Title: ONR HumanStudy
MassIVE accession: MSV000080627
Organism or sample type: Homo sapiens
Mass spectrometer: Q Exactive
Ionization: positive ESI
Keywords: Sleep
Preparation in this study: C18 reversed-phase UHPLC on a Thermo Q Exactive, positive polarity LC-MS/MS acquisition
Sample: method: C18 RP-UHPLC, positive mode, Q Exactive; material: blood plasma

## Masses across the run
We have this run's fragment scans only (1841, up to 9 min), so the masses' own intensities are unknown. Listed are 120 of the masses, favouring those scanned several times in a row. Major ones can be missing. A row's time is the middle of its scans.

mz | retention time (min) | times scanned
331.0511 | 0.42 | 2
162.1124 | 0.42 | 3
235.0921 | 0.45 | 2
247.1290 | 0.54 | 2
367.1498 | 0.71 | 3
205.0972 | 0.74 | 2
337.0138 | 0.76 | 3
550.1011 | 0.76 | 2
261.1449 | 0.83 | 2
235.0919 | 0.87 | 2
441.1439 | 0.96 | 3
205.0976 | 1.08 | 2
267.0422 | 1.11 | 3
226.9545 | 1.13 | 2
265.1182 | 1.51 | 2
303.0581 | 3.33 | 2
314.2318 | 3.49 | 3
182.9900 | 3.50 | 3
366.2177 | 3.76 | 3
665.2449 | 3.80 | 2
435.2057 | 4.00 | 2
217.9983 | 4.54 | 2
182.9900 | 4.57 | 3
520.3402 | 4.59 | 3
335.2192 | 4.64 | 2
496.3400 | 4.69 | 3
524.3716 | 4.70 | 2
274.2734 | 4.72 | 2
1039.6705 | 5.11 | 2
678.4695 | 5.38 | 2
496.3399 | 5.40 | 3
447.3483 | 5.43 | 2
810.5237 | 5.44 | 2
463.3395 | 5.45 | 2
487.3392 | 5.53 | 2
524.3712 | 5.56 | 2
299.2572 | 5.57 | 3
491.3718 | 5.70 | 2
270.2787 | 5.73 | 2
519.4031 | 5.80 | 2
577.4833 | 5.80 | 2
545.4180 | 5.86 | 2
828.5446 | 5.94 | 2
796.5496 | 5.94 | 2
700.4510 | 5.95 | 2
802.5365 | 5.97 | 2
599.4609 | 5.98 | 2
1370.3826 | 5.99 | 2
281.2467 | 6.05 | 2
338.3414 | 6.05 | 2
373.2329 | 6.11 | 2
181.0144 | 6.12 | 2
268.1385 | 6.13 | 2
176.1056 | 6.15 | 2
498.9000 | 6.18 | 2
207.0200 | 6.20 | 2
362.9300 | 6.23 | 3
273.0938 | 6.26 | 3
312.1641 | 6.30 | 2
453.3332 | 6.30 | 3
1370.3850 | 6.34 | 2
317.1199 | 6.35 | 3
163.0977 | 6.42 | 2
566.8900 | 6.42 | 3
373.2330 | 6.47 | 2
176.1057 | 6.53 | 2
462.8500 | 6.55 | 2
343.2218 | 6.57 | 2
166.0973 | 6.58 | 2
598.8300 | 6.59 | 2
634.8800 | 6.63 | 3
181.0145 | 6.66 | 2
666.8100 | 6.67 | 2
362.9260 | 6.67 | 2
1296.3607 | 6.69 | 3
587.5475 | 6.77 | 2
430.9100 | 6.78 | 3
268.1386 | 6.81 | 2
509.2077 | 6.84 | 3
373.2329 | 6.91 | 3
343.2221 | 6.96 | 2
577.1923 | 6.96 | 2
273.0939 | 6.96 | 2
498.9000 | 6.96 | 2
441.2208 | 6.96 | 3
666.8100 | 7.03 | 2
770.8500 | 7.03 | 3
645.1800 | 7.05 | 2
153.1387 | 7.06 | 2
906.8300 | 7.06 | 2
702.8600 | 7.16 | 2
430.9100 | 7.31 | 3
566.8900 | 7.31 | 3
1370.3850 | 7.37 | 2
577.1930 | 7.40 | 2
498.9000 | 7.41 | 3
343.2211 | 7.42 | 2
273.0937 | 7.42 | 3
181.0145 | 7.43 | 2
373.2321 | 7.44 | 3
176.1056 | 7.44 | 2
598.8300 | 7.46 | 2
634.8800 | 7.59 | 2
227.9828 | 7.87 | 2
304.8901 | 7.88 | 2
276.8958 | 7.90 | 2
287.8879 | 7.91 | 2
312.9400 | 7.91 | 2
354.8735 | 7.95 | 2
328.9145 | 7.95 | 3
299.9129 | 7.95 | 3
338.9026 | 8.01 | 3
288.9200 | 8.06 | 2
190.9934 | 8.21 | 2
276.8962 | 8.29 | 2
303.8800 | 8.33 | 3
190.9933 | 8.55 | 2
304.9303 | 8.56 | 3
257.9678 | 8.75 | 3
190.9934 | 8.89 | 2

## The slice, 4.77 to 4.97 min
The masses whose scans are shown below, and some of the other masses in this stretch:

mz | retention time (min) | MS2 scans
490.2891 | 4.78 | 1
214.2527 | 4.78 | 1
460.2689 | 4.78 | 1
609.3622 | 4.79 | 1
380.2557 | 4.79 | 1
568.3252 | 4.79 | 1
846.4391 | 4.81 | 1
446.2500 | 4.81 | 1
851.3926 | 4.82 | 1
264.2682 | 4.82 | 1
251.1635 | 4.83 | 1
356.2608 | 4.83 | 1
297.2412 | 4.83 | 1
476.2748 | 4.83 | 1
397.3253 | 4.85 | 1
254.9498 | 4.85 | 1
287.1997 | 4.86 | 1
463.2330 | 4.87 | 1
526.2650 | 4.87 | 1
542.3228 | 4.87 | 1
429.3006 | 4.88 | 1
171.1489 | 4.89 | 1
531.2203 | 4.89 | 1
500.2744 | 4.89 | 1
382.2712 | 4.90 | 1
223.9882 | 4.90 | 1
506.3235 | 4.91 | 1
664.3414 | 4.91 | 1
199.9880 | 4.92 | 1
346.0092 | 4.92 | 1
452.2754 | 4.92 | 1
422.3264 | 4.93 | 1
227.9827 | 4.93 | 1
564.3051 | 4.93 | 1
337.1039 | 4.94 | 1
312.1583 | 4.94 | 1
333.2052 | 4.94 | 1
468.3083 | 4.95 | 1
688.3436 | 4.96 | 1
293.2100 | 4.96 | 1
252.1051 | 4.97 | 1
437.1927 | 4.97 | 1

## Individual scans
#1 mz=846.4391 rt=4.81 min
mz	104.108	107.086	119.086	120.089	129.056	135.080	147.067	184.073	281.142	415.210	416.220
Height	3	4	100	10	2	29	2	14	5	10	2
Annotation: Best ion formula, uncertain: C48H64NO12+. Another ion of the same compound would help confirm this. Confidence 0.68.
Fragment ions:
  107.086 = C8H11+
  119.086 = C9H11+
  135.080 = C9H11O+
  415.210 = C24H31O6+

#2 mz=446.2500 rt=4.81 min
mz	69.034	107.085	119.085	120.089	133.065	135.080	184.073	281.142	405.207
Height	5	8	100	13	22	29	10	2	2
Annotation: C25H36NO6+; most likely C25H32O6 as [M+NH4]+. No structure assigned. Confidence 0.87.
Fragment ions:
  69.034 = C4H5O+
  107.085 = C8H11+
  119.085 = C9H11+
  133.065 = C9H9O+
  135.080 = C9H11O+
Possible structures for C25H32O6 [M+NH4]+ (probability):
  0.13 Cc1ccc(C2OC(C(O)CO)C3OC(c4ccc(C)c(C)c4)OC(C)C3O2)cc1C
  0.09 Cc1ccc(C2OC3COC(c4ccc(C(C)C)cc4)OC3C(C(O)CO)O2)cc1C
  0.05 Cc1ccc(C2OCC3OC(c4ccc(C(C)C)cc4)OC(C(O)CO)C3O2)cc1C
  0.73 none of these

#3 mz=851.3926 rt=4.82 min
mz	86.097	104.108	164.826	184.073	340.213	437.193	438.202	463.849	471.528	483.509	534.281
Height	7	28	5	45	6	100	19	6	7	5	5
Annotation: Low-mass fragments fit 104.108 C5H14NO+, 86.097 C5H12N+.

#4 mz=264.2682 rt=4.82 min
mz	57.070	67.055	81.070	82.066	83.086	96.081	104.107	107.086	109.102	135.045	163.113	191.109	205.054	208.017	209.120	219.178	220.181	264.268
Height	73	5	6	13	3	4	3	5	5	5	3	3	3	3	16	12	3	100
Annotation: The ion is C18H34N+. This scan alone may not settle the call. Confidence 0.94.
Fragment ions:
  57.070 = C4H9+
  67.055 = C5H7+
  81.070 = C6H9+
  82.066 = C5H8N+
  96.081 = C6H10N+
  107.086 = C8H11+
  109.102 = C8H13+
  264.268 = precursor

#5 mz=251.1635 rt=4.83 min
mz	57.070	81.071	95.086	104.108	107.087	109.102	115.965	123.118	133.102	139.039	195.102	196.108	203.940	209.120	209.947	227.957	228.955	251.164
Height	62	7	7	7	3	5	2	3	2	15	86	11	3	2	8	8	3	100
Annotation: Tentatively 3,5-Di-Tert-Butyl-4-Hydroxybenzoic Acid, CC(C)(C)c1cc(C(=O)O)cc(C(C)(C)C)c1O (C15H22O3, [M+H]+). Confidence 0.68. Class: Benzene and substituted derivatives.
Fragment ions:
  57.070 = C4H9+
  81.071 = C6H9+
  95.086 = C7H11+
  109.102 = C8H13+
  139.039 = C7H7O3+
  195.102 = C11H15O3+
  251.164 = precursor
Possible structures for C15H22O3 [M+H]+ (probability):
  0.68 3,5-Di-Tert-Butyl-4-Hydroxybenzoic Acid, CC(C)(C)c1cc(C(=O)O)cc(C(C)(C)C)c1O
  0.32 none of these

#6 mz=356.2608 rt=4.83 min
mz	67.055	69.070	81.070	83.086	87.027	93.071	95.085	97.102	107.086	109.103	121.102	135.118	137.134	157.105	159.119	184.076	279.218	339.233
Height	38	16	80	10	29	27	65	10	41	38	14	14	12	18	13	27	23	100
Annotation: Tentative formulas, best first: C20H38NO2S+ 0.73; C23H34NO2+ 0.26. If C20H38NO2S+: fragment formulas: 339.233 C20H35O2S+, 157.105 C9H17S+, 135.118 C10H15+, 121.102 C9H13+, 107.086 C8H11+, 97.102 C7H13+, 95.085 C7H11+, 93.071 C7H9+, 87.027 C4H7S+, 83.086 C6H11+, 81.070 C6H9+, 69.070 C5H9+, 67.055 C5H7+. Precursor loses NH3 to 339.233.

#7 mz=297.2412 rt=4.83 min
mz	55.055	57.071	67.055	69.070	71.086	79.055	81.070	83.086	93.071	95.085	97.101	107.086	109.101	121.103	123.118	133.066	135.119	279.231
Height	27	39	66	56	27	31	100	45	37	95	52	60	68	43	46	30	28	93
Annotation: A weak lead: FA 18:1;O2, C18H34O4, [M+H-H2O]+. Confidence 0.51.
Fragment ions:
  55.055 = C4H7+
  57.071 = C4H9+
  67.055 = C5H7+
  69.070 = C5H9+
  71.086 = C5H11+
  79.055 = C6H7+
  81.070 = C6H9+
  83.086 = C6H11+
  93.071 = C7H9+
  95.085 = C7H11+
  97.101 = C7H13+
  107.086 = C8H11+
  109.101 = C8H13+
  279.231 = C18H31O2+

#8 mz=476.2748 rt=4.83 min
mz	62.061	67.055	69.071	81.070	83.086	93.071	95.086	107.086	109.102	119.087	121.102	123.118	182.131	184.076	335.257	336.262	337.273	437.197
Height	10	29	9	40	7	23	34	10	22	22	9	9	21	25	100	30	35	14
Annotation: The ion is C23H43NO7P+. This scan alone may not settle the call. Confidence 0.92.
Fragment ions:
  62.061 = C2H8NO+
  67.055 = C5H7+
  69.071 = C5H9+
  81.070 = C6H9+
  83.086 = C6H11+
  93.071 = C7H9+
  95.086 = C7H11+
  107.086 = C8H11+
  109.102 = C8H13+
  121.102 = C9H13+
  123.118 = C9H15+
  184.076 = C12H10NO+
  335.257 = C21H35O3+
  337.273 = C21H37O3+

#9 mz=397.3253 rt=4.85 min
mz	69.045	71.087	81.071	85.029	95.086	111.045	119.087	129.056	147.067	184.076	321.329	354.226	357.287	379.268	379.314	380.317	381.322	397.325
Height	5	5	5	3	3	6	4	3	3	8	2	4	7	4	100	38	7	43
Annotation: Precursor loses H2O to 379.314. Low-mass fragments fit 111.045 C6H7O2+, 71.087 C5H11+, 69.045 C3H5N2+.

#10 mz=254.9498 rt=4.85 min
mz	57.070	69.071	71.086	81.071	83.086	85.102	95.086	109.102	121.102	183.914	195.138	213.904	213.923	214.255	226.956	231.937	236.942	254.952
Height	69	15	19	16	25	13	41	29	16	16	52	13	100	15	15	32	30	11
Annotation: Precursor loses CO to 226.956.

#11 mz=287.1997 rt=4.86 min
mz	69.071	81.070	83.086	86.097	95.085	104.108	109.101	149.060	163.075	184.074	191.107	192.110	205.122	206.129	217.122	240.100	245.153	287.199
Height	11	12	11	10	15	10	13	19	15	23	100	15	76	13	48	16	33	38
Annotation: The ion is C19H27O2+. Confidence 0.99. Class: Prenol lipids.
Fragment ions:
  69.071 = C5H9+
  81.070 = C6H9+
  83.086 = C6H11+
  95.085 = C7H11+
  109.101 = C8H13+
  149.060 = C9H9O2+
  163.075 = C10H11O2+
  191.107 = C12H15O2+
  205.122 = C13H17O2+
  217.122 = C14H17O2+
  245.153 = C16H21O2+
  287.199 = precursor

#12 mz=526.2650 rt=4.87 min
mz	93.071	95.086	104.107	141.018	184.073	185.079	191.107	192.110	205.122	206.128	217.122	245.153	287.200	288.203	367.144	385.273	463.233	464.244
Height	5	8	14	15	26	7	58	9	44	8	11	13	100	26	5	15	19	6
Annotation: C26H40NO10+; most likely C26H36O10 as [M+NH4]+. No structure assigned. Confidence 0.88.
Fragment ions:
  93.071 = C7H9+
  95.086 = C7H11+
  141.018 = C6H5O4+
  191.107 = C12H15O2+
  205.122 = C13H17O2+
  217.122 = C14H17O2+
  245.153 = C16H21O2+
  287.200 = C19H27O2+
  385.273 = C25H37O3+
  463.233 = C25H35O8+

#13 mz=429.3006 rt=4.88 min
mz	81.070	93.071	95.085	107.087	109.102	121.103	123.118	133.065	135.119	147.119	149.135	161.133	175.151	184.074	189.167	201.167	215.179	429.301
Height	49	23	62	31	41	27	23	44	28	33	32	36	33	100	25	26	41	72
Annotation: Low-mass fragments fit 161.133 C12H17+, 109.102 C8H13+, 107.087 C8H11+, 95.085 C7H11+, 93.071 C7H9+, 81.070 C6H9+.

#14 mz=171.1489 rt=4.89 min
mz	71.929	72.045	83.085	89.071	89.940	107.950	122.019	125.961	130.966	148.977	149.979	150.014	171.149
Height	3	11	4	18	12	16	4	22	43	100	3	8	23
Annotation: Best ion formula, uncertain: C9H19N2O+. Much of the strong signal is not assigned to this ion.

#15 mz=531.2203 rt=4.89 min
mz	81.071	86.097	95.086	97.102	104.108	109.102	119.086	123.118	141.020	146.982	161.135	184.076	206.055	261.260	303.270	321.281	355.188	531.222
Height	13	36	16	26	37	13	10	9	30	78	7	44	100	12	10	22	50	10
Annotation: Elutes with scan 12, and the two masses fit one molecule, C26H36O10, as [M+NH4]+ there and [M+Na]+ here. Without that clue: Precursor loses C6H8O6 to 355.188. Low-mass fragments fit 123.118 C9H15+, 119.086 C9H11+, 109.102 C8H13+, 104.108 C5H14NO+, 97.102 C7H13+, 95.086 C7H11+, 86.097 C5H12N+, 81.071 C6H9+.

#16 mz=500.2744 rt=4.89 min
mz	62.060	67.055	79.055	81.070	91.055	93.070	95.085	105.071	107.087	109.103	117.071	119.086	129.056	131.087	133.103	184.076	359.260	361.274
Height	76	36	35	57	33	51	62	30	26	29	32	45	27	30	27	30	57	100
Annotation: Best ion formula, uncertain: C25H43NO7P+. Confidence 0.65.
Fragment ions:
  62.060 = C2H8NO+
  67.055 = C5H7+
  79.055 = C6H7+
  81.070 = C6H9+
  91.055 = C7H7+
  93.070 = C7H9+
  95.085 = C7H11+
  105.071 = C8H9+
  107.087 = C8H11+
  117.071 = C9H9+
  119.086 = C9H11+
  129.056 = C6H9O3+
  184.076 = C12H10NO+
  359.260 = C23H35O3+
  361.274 = C23H37O3+

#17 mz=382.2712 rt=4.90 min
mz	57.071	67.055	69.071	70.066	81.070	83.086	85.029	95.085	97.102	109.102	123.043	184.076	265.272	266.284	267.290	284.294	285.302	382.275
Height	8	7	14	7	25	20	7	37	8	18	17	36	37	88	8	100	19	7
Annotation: A weak lead: SPBP 18:0;O2, C18H40NO5P, [M+H]+. Confidence 0.63.
Fragment ions:
  57.071 = C4H9+
  67.055 = C5H7+
  69.071 = C5H9+
  70.066 = C4H8N+
  81.070 = C6H9+
  83.086 = C6H11+
  85.029 = C4H5O2+
  95.085 = C7H11+
  97.102 = C7H13+
  109.102 = C8H13+
  123.043 = C7H7O2+
  284.294 = C18H38NO+
  382.275 = precursor

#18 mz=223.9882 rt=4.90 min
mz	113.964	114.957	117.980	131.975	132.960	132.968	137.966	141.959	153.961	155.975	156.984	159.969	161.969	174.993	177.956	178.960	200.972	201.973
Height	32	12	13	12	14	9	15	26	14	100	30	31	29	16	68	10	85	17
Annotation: Reads as inorganic or metal-containing ion. Confidence 0.80.

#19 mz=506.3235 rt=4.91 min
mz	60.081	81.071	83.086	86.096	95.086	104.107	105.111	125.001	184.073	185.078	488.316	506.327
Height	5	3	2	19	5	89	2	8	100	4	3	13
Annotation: Lipid: LPC 17:2 (C25H48NO7P, [M+H]+).
Fragment ions:
  60.081 = C3H10N+
  86.096 = C5H12N+
  95.086 = C7H11+
  104.107 = C5H14NO+
  184.073 = C5H15NO4P+
  506.327 = precursor

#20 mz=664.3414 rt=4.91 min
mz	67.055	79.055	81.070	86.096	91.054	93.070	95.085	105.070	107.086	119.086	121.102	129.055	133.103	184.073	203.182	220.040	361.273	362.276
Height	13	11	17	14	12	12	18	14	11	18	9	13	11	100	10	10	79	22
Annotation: C31H55NO12P+; most likely C31H54NO12P as [M+H]+. No structure assigned. Confidence 0.71.
Fragment ions:
  67.055 = C5H7+
  79.055 = C6H7+
  81.070 = C6H9+
  86.096 = C5H12N+
  91.054 = C7H7+
  93.070 = C7H9+
  95.085 = C7H11+
  105.070 = C8H9+
  107.086 = C8H11+
  119.086 = C9H11+
  121.102 = C9H13+
  129.055 = C6H9O3+
  184.073 = C5H15NO4P+
  361.273 = C23H37O3+
Possible structures for C31H54NO12P [M+H]+ (probability):
  0.08 CCCCCC=CCC=CCC=CCC=CCCCC(=O)OC(CO)COP(=O)(O)OCCNCC1(O)OCC(O)C(O)C1O (in silico)
  0.03 CCCCCC=CCC=CCC=CCC=CCCCC(=O)OCC(O)COP(=O)(O)OCCNCC1(O)OCC(O)C(O)C1O (in silico)
  0.89 none of these

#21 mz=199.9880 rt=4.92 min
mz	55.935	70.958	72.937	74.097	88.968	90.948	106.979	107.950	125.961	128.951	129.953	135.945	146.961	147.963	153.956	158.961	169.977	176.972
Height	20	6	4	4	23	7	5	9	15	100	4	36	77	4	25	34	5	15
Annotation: Reads as inorganic or metal-containing ion. Confidence 0.80.

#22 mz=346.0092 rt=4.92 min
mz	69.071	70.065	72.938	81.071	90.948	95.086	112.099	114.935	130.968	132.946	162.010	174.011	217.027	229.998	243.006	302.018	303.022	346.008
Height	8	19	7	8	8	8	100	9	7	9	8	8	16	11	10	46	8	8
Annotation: Precursor loses CO2 to 302.018. Low-mass fragments fit 95.086 C7H11+, 81.071 C6H9+, 70.065 C4H8N+, 69.071 C5H9+.

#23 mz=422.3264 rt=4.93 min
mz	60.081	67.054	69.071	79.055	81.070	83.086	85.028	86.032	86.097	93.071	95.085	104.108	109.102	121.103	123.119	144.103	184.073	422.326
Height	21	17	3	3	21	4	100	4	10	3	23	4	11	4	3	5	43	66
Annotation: Low-mass fragments fit 109.102 C8H13+, 95.085 C7H11+, 86.097 C5H12N+, 85.028 C4H5O2+, 81.070 C6H9+, 67.054 C5H7+, 60.081 C3H10N+.

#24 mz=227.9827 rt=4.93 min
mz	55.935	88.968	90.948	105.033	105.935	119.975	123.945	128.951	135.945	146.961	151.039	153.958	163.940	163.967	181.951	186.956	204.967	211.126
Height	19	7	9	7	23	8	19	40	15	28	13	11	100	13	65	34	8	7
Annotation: Reads as inorganic or metal-containing ion. Confidence 0.80.

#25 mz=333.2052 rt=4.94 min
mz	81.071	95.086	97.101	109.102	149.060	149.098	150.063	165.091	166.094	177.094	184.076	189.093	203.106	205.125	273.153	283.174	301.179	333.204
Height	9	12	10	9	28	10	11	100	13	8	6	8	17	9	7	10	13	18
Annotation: C20H29O4+; most likely C20H28O4 as [M+H]+. No structure assigned. Confidence 0.95.
Fragment ions:
  81.071 = C6H9+
  95.086 = C7H11+
  97.101 = C7H13+
  109.102 = C8H13+
  149.060 = C9H9O2+
  165.091 = C10H13O2+
  203.106 = C13H15O2+
  301.179 = C19H25O3+
  333.204 = precursor

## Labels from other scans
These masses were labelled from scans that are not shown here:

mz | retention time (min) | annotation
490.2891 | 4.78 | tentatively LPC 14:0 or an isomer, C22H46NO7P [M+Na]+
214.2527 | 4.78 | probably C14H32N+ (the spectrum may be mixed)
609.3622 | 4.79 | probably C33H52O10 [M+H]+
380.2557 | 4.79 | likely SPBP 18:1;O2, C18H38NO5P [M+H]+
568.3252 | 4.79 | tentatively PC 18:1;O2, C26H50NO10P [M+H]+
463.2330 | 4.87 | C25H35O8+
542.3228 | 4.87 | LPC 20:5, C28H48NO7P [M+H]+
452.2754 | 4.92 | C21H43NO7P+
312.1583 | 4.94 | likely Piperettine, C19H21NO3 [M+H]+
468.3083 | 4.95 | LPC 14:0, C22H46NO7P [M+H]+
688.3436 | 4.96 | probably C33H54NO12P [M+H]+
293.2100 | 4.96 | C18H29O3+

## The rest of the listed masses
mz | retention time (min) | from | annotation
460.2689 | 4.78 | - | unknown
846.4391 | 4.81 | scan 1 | tentatively C48H64NO12+
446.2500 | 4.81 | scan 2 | probably C25H32O6 [M+NH4]+
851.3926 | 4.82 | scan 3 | unknown
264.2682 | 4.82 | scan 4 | probably C18H34N+
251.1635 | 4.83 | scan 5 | tentatively 3,5-Di-Tert-Butyl-4-Hydroxybenzoic Acid, C15H22O3 [M+H]+, usually a lab contaminant
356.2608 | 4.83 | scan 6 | unknown
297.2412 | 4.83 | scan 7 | tentatively FA 18:1;O2, C18H34O4 [M+H-H2O]+
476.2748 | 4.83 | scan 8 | probably C23H43NO7P+
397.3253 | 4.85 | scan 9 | unknown
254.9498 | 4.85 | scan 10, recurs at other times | unknown (perhaps background, or a peak's tail)
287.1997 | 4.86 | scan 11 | C19H27O2+
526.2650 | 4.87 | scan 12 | probably C26H36O10 [M+NH4]+
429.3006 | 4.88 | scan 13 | unknown
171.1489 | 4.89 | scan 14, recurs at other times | tentatively C9H19N2O+ (the spectrum may be mixed) (perhaps background, or a peak's tail)
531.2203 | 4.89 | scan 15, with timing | probably [M+Na]+ of the molecule that gives 526.2650 (C26H36O10)
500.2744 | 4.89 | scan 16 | tentatively C25H43NO7P+
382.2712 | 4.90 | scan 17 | tentatively SPBP 18:0;O2, C18H40NO5P [M+H]+
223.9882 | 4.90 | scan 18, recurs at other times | probably an inorganic or metal-containing ion (perhaps background, or a peak's tail)
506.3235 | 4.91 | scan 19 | LPC 17:2, C25H48NO7P [M+H]+
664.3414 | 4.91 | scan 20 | probably C31H54NO12P [M+H]+
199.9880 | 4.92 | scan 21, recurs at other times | probably an inorganic or metal-containing ion (perhaps background, or a peak's tail)
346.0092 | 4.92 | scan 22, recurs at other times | unknown (perhaps background, or a peak's tail)
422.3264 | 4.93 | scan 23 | unknown
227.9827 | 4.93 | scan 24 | probably an inorganic or metal-containing ion
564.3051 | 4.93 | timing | probably [M+Na]+ of the molecule that gives 542.3228 (LPC 20:5)
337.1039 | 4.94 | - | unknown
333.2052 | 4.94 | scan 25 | probably C20H28O4 [M+H]+
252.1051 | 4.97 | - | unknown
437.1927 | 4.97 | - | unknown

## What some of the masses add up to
- At 4.87 min, 2 masses probably come from one molecule, C26H36O10: 526.2650 [M+NH4]+ and 531.2203 [M+Na]+.
- At 4.87 min, 2 masses probably come from one molecule, LPC 20:5 (C28H48NO7P): 542.3228 [M+H]+ and 564.3051 [M+Na]+.